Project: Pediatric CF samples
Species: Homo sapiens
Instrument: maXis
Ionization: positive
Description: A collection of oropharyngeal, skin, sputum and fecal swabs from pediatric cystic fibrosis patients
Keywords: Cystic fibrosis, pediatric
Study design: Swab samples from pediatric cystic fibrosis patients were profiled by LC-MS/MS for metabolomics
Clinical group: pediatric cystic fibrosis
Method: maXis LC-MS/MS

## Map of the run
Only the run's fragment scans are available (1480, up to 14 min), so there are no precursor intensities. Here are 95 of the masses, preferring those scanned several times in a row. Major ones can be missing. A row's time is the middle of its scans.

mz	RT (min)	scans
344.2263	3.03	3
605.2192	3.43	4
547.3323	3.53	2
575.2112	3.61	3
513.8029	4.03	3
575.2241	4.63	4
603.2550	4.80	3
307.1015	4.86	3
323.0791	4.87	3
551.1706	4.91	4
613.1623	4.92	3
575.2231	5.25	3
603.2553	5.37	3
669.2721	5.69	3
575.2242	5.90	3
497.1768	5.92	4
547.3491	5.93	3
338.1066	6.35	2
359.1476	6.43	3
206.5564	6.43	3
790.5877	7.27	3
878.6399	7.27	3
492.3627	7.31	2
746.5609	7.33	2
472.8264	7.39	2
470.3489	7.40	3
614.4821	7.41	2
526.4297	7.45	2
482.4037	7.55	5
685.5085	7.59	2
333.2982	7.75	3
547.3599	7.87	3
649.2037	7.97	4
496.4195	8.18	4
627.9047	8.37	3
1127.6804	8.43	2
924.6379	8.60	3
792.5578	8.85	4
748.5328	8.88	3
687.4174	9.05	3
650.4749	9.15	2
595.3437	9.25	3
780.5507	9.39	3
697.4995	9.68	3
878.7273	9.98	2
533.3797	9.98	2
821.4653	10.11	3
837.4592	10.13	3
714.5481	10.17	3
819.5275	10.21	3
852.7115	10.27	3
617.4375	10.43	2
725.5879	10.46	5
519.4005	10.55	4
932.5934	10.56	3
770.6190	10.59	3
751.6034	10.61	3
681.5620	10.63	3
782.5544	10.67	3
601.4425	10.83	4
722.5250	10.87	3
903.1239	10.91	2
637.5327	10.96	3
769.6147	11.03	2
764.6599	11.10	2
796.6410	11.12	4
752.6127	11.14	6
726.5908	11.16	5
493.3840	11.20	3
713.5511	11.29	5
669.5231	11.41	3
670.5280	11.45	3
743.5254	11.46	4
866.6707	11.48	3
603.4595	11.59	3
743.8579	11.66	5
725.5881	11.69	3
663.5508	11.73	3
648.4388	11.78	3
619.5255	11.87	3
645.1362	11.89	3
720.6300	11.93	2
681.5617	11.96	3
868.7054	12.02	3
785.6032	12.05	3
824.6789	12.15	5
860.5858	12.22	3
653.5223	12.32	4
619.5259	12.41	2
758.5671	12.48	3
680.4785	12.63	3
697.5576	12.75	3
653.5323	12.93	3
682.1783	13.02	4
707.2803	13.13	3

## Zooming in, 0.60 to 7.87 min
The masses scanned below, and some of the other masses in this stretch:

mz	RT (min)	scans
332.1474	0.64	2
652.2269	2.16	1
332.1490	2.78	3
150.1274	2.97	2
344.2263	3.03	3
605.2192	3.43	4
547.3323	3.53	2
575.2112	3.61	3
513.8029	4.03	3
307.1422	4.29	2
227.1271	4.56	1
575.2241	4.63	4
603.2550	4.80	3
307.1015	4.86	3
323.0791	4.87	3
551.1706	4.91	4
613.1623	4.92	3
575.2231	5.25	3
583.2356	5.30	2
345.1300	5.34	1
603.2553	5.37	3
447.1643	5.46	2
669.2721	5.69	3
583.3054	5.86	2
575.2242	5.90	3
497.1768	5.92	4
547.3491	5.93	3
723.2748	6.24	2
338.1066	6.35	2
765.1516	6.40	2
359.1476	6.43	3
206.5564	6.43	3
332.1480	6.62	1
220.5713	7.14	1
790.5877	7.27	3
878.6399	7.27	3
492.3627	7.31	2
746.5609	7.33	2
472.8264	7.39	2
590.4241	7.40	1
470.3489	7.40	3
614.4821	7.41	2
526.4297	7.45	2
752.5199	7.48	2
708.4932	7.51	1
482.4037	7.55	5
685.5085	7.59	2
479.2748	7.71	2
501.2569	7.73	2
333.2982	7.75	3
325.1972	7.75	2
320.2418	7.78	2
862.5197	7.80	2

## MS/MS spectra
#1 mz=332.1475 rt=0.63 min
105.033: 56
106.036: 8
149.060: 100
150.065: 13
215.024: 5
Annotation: Best structure, with high confidence: Diethylene glycol dibenzoate, O=C(OCCOCCOC(=O)c1ccccc1)c1ccccc1 (C18H18O5, [M+NH4]+). Class: Benzene and substituted derivatives.
Structure candidates for C18H18O5 [M+NH4]+, most likely first:
  0.97 Diethylene glycol dibenzoate, O=C(OCCOCCOC(=O)c1ccccc1)c1ccccc1
  0.03 none of these
Fragment ions:
  105.033 C7H5O+ benzoyl
  149.060 C9H9O2+

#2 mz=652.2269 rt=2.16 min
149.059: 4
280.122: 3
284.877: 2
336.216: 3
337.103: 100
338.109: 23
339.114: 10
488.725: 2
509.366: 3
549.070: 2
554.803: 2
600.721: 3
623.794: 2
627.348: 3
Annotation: Tentative formulas, best first: C31H39N3NaO9S+ 0.11; C36H34N3O9+ 0.11.

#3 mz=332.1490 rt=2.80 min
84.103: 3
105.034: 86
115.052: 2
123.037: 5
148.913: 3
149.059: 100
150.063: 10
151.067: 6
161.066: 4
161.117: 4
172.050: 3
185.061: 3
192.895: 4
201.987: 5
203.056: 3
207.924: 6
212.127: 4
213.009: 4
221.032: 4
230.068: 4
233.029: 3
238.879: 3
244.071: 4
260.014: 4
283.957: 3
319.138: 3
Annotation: Best structure, with high confidence: Diethylene glycol dibenzoate, O=C(OCCOCCOC(=O)c1ccccc1)c1ccccc1 (C18H18O5, [M+NH4]+). Class: Benzene and substituted derivatives.
Structure candidates for C18H18O5 [M+NH4]+, most likely first:
  0.94 Diethylene glycol dibenzoate, O=C(OCCOCCOC(=O)c1ccccc1)c1ccccc1
  0.06 none of these
Fragment ions:
  105.034 C7H5O+ benzoyl
  149.059 C9H9O2+
  161.117 C8H17O3+

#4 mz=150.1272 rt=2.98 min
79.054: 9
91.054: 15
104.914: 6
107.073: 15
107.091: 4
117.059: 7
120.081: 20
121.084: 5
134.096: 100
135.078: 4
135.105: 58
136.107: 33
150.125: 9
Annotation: The ion is C10H16N+. Class: Pyridines and derivatives.
Fragment ions:
  79.054 C6H7+
  91.054 C7H7+
  107.073 C7H9N+•
  120.081 C8H10N+
  134.096 C9H12N+
  135.105 C9H13N+•
  150.125 C10H16N+ precursor

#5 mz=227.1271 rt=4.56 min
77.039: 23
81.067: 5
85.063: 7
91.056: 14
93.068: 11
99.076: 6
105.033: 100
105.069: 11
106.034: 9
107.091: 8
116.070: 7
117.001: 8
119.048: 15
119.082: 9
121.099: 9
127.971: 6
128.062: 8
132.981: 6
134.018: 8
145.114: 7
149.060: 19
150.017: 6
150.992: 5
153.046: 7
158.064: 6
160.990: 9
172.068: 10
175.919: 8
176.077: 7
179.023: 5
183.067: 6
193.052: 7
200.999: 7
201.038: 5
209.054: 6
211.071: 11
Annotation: The ion is C12H19O4+.
Fragment ions:
  77.039 C6H5+
  105.033 C7H5O+
  105.069 C8H9+
  119.048 C8H7O+
  149.060 C9H9O2+

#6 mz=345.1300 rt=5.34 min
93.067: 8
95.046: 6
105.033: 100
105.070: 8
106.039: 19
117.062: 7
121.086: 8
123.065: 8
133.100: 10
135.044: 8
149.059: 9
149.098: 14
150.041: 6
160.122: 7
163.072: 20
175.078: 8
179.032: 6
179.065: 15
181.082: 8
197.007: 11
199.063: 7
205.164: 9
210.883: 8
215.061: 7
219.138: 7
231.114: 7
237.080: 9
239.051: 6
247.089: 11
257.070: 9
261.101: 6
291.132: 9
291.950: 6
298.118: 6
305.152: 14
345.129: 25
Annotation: Best ion formula, uncertain: C17H22NaO6+.
Fragment ions:
  95.046 C4H8NaO+
  105.033 C7H5O+
  105.070 C8H9+
  121.086 C5H13O3+
  123.065 C4H11O4+
  133.100 C10H13+
  135.044 C8H7O2+
  149.059 C9H9O2+
  163.072 C8H12NaO2+
  179.032 C9H7O4+
  197.007 C8H5O6+
  219.138 C14H19O2+
  239.051 C9H12NaO6+
  345.129 C17H22NaO6+ precursor

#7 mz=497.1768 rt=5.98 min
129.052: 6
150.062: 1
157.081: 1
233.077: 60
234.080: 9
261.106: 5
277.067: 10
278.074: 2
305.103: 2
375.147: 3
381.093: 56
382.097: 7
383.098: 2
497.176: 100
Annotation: Likely formula C25H30O9 ([M+Na]+, ion C25H30NaO9+). Class: Benzene and substituted derivatives.
Fragment ions:
  129.052 C4H10NaO3+
  233.077 C11H14NaO4+
  277.067 C12H14NaO6+
  381.093 C19H18NaO7+
  497.176 C25H30NaO9+ precursor

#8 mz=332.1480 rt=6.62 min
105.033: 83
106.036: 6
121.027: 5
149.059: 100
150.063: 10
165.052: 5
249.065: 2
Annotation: Best structure, with high confidence: Diethylene glycol dibenzoate, O=C(OCCOCCOC(=O)c1ccccc1)c1ccccc1 (C18H18O5, [M+NH4]+). Class: Benzene and substituted derivatives.
Structure candidates for C18H18O5 [M+NH4]+, most likely first:
  0.95 Diethylene glycol dibenzoate, O=C(OCCOCCOC(=O)c1ccccc1)c1ccccc1
  0.05 none of these
Fragment ions:
  105.033 C7H5O+ benzoyl
  121.027 C7H5O2+
  149.059 C9H9O2+

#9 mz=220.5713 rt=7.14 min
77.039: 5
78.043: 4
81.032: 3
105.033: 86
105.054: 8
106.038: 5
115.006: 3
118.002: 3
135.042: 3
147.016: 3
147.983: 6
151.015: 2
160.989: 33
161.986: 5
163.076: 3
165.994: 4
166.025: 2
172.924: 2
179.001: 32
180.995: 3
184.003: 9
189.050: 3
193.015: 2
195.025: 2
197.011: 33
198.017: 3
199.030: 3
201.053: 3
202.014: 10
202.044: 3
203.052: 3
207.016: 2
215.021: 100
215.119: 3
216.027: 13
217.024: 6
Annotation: Unassigned.

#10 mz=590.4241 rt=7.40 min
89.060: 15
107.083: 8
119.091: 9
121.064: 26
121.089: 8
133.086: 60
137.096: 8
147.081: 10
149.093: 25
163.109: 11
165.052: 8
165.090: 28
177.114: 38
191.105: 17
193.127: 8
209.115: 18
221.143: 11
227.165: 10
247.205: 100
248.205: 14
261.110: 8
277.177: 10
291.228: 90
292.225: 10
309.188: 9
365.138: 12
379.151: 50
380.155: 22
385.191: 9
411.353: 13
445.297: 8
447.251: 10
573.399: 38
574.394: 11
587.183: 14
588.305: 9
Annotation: The ion is C31H60NO9+. Class: Benzene and substituted derivatives.
Fragment ions:
  121.064 C8H9O+
  137.096 C9H13O+
  147.081 C10H11O+
  165.090 C10H13O2+
  191.105 C12H15O2+
  227.165 C13H23O3+
  247.205 C17H27O+
  573.399 C31H57O9+
  574.394 C30H56NO9+

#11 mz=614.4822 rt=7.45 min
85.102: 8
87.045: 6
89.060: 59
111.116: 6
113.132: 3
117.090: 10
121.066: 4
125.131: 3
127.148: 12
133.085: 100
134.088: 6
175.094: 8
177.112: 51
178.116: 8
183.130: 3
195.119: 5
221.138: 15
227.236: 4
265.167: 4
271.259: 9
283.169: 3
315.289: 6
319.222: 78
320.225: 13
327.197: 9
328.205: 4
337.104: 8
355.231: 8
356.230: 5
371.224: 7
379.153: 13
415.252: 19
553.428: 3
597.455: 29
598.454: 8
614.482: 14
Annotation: Likely formula C31H64O10 ([M+NH4]+, ion C31H68NO10+). Class: Organooxygen compounds.
Structure candidates for C31H64O10 [M+NH4]+, most likely first:
  0.16 CCCCCCCCCCCCCOCCOCCOCCOCCOCCOCCOCCOCCOCCO
  0.05 CC(C)CCCCCCCCCCOCCOCCOCCOCCOCCOCCOCCOCCOCCO
  0.79 none of these
Fragment ions:
  85.102 C6H13+
  89.060 C4H9O2+
  111.116 C8H15+
  117.090 C6H13O2+
  127.148 C9H19+
  133.085 C6H13O3+
  177.112 C8H17O4+
  221.138 C10H21O5+
  315.289 C19H39O3+
  355.231 C16H35O8+
  415.252 C18H39O10+
  597.455 C31H65O10+
  598.454 C30H64NO10+
  614.482 C31H68NO10+ precursor

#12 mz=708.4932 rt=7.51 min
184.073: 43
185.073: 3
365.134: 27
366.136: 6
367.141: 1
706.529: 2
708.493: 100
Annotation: Level 3: PC O-32:6 | C40H70NO7P | [M+H]+. Sum composition; the individual chains are not resolved.
Fragment ions:
  184.073 C5H15NO4P+
  708.493 C40H71NO7P+ precursor

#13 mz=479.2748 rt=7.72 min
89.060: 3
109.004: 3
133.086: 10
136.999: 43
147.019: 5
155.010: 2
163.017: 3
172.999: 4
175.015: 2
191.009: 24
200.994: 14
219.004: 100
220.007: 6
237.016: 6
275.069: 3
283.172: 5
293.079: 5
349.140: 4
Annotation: Tentative formulas, best first: C23H44O8P+ 0.79. Top candidate: [M+H]+ of C23H43O8P. Under C23H44O8P+: fragments: 293.079 C11H18O7P+, 237.016 C7H10O7P+, 219.004 C7H8O6P+, 200.994 C7H6O5P+, 191.009 C6H8O5P+, 172.999 C6H6O4P+, 147.019 C5H8O3P+, 136.999 C3H6O4P+, 133.086 C6H13O3+.

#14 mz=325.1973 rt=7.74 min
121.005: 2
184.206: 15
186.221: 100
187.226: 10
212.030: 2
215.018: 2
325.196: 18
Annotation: The ion is C16H30NaO5+. Another ion of the same compound would help confirm this. Some main peaks are unassigned, so the spectrum may be mixed.

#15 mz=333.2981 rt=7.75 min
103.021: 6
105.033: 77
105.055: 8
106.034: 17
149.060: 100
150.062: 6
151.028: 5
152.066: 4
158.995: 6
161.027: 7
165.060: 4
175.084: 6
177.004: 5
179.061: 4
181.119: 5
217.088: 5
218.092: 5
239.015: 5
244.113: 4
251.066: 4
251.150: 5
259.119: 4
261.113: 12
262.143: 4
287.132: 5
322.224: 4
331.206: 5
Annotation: Best ion formula, uncertain: C19H41O4+. A better scan would help confirm this.

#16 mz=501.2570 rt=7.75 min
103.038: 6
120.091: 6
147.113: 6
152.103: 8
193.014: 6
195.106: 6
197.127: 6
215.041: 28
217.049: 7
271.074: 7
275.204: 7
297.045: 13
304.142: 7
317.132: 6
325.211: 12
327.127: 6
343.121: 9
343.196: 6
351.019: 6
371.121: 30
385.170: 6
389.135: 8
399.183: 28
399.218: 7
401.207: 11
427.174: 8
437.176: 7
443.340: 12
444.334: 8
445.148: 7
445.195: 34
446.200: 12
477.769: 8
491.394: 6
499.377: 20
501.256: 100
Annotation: Losses from the precursor: C4H8 to 445.195.

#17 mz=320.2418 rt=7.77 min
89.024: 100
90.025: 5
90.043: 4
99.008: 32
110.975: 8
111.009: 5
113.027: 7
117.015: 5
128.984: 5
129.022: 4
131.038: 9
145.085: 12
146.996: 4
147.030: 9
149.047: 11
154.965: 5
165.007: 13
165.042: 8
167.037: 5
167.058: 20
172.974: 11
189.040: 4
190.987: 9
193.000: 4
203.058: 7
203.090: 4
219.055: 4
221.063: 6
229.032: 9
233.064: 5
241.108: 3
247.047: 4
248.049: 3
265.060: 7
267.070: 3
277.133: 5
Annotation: Best ion formula, uncertain: C16H34NO5+. A better scan would help confirm this.
Fragment ions:
  89.024 C3H5O3+
  145.085 C7H13O3+

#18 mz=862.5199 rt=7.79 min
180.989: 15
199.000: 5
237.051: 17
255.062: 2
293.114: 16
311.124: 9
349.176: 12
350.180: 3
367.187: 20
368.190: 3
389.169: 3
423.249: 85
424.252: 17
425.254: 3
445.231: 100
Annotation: Tentatively dibutyl 2-dibutoxyphosphorylbutanedioate, CCCCOC(=O)CC(C(=O)OCCCC)P(=O)(OCCCC)OCCCC (C20H39O7P, [2M+NH4]+). Another ion of the same compound would help confirm this.
Fragment ions:
  180.989 C4H6O6P+
  199.000 C4H8O7P+
  237.051 C8H14O6P+
  293.114 C12H22O6P+
  311.124 C12H24O7P+
  349.176 C16H30O6P+
  367.187 C16H32O7P+
  423.249 C20H40O7P+
  445.231 C21H35NO9+•

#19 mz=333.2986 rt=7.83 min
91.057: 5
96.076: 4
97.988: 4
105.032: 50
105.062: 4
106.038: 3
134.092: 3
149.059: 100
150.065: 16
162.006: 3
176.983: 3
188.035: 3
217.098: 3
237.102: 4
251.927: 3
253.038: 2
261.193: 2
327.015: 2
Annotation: Best ion formula, uncertain: C19H41O4+. A better scan would help confirm this.

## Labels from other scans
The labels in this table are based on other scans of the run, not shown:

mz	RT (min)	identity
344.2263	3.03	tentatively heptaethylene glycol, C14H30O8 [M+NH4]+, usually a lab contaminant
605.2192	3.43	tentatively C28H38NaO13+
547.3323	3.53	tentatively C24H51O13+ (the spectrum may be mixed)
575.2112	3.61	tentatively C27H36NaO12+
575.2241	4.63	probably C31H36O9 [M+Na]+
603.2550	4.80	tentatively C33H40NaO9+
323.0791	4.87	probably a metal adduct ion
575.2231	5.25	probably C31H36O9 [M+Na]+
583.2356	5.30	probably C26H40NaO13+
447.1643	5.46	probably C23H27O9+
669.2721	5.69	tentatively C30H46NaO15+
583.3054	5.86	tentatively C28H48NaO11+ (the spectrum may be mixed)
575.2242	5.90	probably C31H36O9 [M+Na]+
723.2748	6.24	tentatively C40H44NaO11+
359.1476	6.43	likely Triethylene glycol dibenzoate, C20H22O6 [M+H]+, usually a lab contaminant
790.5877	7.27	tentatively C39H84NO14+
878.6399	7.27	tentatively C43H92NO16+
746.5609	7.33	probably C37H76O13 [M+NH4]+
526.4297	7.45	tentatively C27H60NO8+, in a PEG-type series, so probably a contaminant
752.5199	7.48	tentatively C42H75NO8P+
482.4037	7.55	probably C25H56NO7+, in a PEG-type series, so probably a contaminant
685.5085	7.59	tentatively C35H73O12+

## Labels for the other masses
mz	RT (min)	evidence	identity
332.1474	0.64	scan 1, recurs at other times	Diethylene glycol dibenzoate, C18H18O5 [M+NH4]+, usually a lab contaminant (perhaps background, or a peak's tail)
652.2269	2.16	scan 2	unknown
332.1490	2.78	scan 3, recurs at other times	Diethylene glycol dibenzoate, C18H18O5 [M+NH4]+, usually a lab contaminant (perhaps background, or a peak's tail)
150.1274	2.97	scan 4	C10H16N+
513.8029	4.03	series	likely an ethoxylated polymer, in a series 44.026 Da apart in neutral mass
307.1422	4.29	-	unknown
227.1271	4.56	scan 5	C12H19O4+
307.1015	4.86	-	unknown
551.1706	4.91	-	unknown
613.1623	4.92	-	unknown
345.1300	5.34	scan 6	tentatively C17H22NaO6+
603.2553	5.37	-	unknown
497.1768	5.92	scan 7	probably C25H30O9 [M+Na]+
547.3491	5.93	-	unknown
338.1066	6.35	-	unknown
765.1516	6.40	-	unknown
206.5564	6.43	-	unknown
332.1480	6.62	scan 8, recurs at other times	Diethylene glycol dibenzoate, C18H18O5 [M+NH4]+, usually a lab contaminant (perhaps background, or a peak's tail)
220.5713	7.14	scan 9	unknown
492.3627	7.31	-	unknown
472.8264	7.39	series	likely an ethoxylated polymer, in a series 44.026 Da apart in neutral mass
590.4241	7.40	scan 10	C31H60NO9+
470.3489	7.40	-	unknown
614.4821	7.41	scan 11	probably C31H64O10 [M+NH4]+, in a PEG-type series, so probably a contaminant
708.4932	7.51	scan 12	PC O-32:6, C40H70NO7P [M+H]+
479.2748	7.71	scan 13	unknown
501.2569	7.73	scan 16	unknown
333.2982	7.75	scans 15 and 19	tentatively C19H41O4+
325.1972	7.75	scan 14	probably C16H30NaO5+ (the spectrum may be mixed)
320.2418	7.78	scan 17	tentatively C16H34NO5+
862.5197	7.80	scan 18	tentatively dibutyl 2-dibutoxyphosphorylbutanedioate, C20H39O7P [2M+NH4]+, usually a lab contaminant